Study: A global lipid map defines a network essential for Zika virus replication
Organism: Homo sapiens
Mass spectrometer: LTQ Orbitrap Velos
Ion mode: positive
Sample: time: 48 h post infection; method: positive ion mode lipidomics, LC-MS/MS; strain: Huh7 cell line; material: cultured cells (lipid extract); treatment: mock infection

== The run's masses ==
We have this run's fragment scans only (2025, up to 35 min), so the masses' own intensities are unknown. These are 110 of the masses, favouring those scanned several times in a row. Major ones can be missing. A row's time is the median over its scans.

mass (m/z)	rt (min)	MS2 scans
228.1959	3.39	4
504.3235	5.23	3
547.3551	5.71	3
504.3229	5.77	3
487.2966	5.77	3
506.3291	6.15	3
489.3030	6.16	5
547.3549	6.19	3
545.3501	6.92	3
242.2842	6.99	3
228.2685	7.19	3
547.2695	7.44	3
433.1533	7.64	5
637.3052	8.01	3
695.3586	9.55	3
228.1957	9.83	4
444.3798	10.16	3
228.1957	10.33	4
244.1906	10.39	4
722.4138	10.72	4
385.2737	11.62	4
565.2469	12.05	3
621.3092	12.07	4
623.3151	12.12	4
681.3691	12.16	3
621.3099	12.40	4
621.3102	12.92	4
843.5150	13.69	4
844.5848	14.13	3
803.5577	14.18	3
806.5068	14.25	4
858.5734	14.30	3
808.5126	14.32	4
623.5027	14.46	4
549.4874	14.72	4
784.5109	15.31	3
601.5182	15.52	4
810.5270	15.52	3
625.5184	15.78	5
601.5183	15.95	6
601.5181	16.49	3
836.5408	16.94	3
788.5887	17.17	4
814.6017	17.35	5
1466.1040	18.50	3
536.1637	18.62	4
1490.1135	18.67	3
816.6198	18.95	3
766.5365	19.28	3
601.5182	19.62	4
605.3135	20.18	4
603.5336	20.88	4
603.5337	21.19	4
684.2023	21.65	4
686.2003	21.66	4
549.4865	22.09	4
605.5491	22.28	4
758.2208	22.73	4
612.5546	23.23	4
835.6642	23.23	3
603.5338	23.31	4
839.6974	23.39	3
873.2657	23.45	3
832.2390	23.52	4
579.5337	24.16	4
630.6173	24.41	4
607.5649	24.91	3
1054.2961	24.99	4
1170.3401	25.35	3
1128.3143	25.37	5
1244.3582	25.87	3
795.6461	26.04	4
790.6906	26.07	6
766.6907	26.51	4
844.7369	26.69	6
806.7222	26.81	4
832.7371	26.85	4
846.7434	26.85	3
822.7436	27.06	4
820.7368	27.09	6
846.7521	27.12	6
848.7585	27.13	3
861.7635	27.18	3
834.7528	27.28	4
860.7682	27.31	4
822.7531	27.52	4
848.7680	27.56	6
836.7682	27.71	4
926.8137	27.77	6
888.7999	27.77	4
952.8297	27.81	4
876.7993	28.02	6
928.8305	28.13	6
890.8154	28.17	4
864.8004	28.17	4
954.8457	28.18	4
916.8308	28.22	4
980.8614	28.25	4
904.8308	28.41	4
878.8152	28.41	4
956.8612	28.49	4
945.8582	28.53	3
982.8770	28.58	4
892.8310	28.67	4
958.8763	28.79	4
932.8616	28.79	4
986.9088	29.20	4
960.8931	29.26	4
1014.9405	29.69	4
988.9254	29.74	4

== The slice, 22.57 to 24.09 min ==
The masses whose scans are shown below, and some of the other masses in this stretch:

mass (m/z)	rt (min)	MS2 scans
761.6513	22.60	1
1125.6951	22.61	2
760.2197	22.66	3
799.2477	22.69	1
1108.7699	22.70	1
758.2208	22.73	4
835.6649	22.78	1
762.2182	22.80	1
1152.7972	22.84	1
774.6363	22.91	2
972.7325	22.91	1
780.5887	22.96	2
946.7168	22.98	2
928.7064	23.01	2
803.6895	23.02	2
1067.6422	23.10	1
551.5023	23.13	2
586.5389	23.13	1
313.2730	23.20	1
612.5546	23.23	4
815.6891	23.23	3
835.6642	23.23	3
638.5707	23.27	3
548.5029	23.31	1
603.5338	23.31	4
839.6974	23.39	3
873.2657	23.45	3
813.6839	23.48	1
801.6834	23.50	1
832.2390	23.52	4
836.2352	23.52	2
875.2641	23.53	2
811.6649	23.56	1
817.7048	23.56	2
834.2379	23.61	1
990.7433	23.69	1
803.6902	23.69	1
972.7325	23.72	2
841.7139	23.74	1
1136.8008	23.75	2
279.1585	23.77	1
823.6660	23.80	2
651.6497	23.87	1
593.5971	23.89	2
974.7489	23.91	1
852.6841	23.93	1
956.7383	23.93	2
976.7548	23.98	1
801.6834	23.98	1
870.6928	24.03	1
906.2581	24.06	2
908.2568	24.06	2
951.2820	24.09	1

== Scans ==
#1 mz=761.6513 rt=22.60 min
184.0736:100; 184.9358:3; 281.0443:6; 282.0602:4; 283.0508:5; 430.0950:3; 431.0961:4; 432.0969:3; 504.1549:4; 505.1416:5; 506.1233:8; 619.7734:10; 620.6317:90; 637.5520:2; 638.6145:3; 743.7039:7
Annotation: Best ion formula, uncertain: C43H90N2O6P+. (p = 0.90).
Fragment ions:
- 620.6317 C41H82NO2+
- 184.0736 C5H15NO4P+

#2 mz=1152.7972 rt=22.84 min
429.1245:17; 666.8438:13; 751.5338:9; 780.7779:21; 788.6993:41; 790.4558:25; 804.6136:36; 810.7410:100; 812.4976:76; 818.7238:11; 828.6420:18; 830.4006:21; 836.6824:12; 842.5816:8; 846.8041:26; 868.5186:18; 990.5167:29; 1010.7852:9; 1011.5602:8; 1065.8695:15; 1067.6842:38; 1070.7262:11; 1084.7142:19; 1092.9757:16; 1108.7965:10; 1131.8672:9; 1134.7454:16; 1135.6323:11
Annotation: Best ion formula, uncertain: C60H114NO19+. This ion alone may not settle the call.

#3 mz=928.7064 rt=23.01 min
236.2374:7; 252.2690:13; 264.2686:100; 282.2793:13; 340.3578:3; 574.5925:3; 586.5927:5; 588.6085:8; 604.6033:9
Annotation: A weak lead: Hex2Cer 40:1;O2, C52H99NO13, [M+H-H2O]+. (p = 0.69).
Fragment ions:
- 604.6033 C40H78NO2+
- 588.6085 C40H78NO+
- 586.5927 C40H76NO+
- 282.2793 C18H36NO+
- 264.2686 C18H34N+
- 252.2690 C17H34N+
- 236.2374 C16H30N+

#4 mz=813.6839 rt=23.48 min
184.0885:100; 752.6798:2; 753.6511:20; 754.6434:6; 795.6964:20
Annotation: Probably SM 42:2;O2, C47H93N2O6P, as [M+H]+. A better scan would help confirm this. (p = 0.77).
Fragment ions:
- 754.6434 C45H89NO5P+ (loss of C2H5NO)
- 753.6511 C46H90O5P+ (loss of CH4N2O)

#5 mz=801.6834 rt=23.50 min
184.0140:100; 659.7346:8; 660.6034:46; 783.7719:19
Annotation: Best ion formula, uncertain: C46H94N2O6P+. (p = 0.64).
Fragment ions:
- 660.6034 C39H83NO4P+

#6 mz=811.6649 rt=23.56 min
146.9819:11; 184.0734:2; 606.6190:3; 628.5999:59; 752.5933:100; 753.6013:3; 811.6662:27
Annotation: Probably SM 40:0;O2, C45H93N2O6P, as [M+Na]+. (p = 0.77).
Fragment ions:
- 811.6662 C45H93N2NaO6P+ (precursor)
- 752.5933 C42H84NNaO6P+ (loss of C3H9N)
- 146.9819 C2H5NaO4P+

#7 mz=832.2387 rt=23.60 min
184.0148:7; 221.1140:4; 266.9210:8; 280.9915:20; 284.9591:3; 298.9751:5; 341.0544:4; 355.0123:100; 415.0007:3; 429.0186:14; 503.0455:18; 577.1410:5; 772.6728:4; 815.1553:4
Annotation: Reads as siloxane background ion. A better scan would help confirm this. (p = 0.93)

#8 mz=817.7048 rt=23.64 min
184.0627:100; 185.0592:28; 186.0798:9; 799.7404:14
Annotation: Best ion formula, uncertain: C47H96N2O6P+. The selected precursor is its M+2 isotope peak.

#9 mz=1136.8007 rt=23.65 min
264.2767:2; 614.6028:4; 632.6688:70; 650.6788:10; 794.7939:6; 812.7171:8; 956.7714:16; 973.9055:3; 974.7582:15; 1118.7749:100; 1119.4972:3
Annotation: Ion formula C60H114NO18+; adduct and structure open. (p = 0.95). Class: Sphingolipids. A better scan would help confirm this.
Fragment ions:
- 956.7714 C55H106NO11+
- 794.7939 C51H104NO4+
- 650.6788 C43H88NO2+
- 632.6688 C43H86NO+

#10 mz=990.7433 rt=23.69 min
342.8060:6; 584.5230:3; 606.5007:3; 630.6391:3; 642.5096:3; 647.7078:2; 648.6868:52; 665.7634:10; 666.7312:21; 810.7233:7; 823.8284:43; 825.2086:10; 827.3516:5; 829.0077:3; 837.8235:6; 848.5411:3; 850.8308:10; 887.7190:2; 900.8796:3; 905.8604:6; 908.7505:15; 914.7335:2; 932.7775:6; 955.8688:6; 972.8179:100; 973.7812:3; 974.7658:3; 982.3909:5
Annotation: Best ion formula, uncertain: C54H104NO14+. This ion alone may not settle the call. Some main peaks are unassigned, so the spectrum may be mixed.

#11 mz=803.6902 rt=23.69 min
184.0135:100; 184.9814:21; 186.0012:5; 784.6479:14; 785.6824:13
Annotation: A weak lead: PE-Cer 44:1;O2, C46H93N2O6P, [M+H]+. The selected precursor is its M+2 isotope peak. (p = 0.52)

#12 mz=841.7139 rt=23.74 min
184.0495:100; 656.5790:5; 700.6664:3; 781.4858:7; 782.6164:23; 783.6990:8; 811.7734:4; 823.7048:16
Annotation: A weak lead: SM 44:1;O3, C49H99N2O7P, [M+H-H2O]+. (p = 0.57).
Fragment ions:
- 823.7048 C49H96N2O5P+ (loss of H2O)
- 783.6990 C48H96O5P+ (loss of CH2N2O)

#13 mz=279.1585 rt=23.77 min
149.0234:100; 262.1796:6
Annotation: C16H23O4+; most likely C16H22O4 as [M+H]+. No structure assigned. (p = 0.77).
Candidates for C16H22O4 [M+H]+, with the chance of each:
- Dibutyl phthalate, CCCCOC(=O)c1ccccc1C(=O)OCCCC 0.27
- Diisobutyl phthalate, CC(C)COC(=O)c1ccccc1C(=O)OCC(C)C 0.09
- Octyl hydrogen phthalate, CCCCCCCCOC(=O)c1ccccc1C(=O)O 0.07
- something else 0.57
Fragment ions:
- 149.0234 C8H5O3+

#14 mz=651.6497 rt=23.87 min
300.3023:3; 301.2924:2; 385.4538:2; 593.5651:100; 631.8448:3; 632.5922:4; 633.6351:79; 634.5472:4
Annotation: Reads as inorganic or metal-containing ion. A better scan would help confirm this. (p = 0.78)

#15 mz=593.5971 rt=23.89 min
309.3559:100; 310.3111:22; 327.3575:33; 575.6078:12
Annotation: Best ion formula, uncertain: C38H77N2O2+. A better scan would help confirm this. Some main peaks are unassigned, so the spectrum may be mixed.

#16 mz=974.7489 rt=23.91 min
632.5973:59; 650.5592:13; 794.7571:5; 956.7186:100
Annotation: Probably Hex2Cer 42:1;O2, C54H103NO13, as [M+H]+. A better scan would help confirm this. (p = 0.75).
Fragment ions:
- 956.7186 C54H100O13+•
- 794.7571 C50H100NO5+
- 650.5592 C36H76NO8+
- 632.5973 C41H78NO3+

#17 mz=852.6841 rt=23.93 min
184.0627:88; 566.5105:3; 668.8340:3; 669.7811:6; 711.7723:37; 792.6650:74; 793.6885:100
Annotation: Best ion formula, uncertain: C50H95NO7P+. A better scan would help confirm this.

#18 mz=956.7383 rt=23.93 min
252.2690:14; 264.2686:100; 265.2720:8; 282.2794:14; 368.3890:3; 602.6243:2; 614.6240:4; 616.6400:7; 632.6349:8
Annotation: A weak lead: Hex2Cer 42:1;O2, C54H103NO13, [M+H-H2O]+. (p = 0.67).
Fragment ions:
- 632.6349 C42H82NO2+
- 616.6400 C42H82NO+
- 614.6240 C42H80NO+
- 282.2794 C18H36NO+
- 264.2686 C18H34N+
- 252.2690 C17H34N+

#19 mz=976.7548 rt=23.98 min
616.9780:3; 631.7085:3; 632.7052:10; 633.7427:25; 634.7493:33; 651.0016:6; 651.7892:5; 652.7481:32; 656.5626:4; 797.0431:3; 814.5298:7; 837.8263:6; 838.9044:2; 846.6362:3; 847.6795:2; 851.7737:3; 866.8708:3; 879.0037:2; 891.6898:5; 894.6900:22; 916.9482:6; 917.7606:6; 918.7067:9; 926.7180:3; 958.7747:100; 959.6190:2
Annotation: Best ion formula, uncertain: C54H104NO13+. The selected precursor is its M+2 isotope peak.

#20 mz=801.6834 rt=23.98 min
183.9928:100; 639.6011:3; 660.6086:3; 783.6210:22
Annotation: Best ion formula, uncertain: C46H94N2O6P+. A better scan would help confirm this. (p = 0.72).
Fragment ions:
- 183.9928 C7H5O4P+•

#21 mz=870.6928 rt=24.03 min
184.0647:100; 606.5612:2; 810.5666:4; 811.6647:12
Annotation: Best ion formula, uncertain: C50H97NO8P+. (p = 0.72)

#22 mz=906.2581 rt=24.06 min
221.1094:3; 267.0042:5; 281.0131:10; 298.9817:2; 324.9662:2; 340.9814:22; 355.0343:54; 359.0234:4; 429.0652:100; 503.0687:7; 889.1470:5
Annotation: Reads as siloxane background ion. A better scan would help confirm this. (p = 0.93)

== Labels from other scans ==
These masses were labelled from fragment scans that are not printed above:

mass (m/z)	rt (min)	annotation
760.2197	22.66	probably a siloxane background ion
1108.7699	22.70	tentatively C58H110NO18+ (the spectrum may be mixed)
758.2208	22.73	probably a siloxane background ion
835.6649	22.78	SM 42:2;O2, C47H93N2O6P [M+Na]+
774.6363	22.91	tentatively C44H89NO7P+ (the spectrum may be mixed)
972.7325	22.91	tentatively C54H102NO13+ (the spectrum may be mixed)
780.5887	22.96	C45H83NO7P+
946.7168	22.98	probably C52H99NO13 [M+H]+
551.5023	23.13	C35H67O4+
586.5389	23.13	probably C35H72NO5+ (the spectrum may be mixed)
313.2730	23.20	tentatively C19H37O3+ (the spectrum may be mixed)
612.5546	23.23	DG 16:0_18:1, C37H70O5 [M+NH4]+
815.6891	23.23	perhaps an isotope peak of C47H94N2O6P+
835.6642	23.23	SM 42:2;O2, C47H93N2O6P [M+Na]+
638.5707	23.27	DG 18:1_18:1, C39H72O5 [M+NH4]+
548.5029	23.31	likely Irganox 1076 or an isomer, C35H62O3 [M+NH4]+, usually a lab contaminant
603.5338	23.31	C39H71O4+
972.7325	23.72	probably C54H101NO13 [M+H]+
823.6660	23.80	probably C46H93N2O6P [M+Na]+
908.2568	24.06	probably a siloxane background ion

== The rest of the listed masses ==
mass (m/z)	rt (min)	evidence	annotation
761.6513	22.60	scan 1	tentatively C43H90N2O6P+
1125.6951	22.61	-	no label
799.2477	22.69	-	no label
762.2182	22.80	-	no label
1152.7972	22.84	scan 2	tentatively C60H114NO19+
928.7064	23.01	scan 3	tentatively Hex2Cer 40:1;O2, C52H99NO13 [M+H-H2O]+
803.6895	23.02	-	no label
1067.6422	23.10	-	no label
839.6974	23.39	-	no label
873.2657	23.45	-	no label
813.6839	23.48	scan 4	likely SM 42:2;O2, C47H93N2O6P [M+H]+
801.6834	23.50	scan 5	tentatively C46H94N2O6P+
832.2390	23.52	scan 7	probably a siloxane background ion
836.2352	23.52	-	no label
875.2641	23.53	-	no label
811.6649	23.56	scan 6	likely SM 40:0;O2, C45H93N2O6P [M+Na]+
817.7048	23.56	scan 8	perhaps an isotope peak of C47H96N2O6P+
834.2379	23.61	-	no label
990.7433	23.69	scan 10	tentatively C54H104NO14+ (the spectrum may be mixed)
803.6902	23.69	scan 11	perhaps an isotope peak of C46H94N2O6P+
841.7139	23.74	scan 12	tentatively SM 44:1;O3, C49H99N2O7P [M+H-H2O]+
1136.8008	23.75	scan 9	probably C60H114NO18+
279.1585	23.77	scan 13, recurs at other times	probably C16H22O4 [M+H]+ (perhaps background, or a peak's tail)
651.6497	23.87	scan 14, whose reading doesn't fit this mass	no label
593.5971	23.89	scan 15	tentatively C38H77N2O2+ (the spectrum may be mixed)
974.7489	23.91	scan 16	likely Hex2Cer 42:1;O2, C54H103NO13 [M+H]+
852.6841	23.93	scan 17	tentatively C50H95NO7P+
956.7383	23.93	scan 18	tentatively Hex2Cer 42:1;O2, C54H103NO13 [M+H-H2O]+
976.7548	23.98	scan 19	perhaps an isotope peak of C54H104NO13+
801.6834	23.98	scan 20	tentatively C46H94N2O6P+
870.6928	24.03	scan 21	tentatively C50H97NO8P+
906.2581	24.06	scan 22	probably a siloxane background ion
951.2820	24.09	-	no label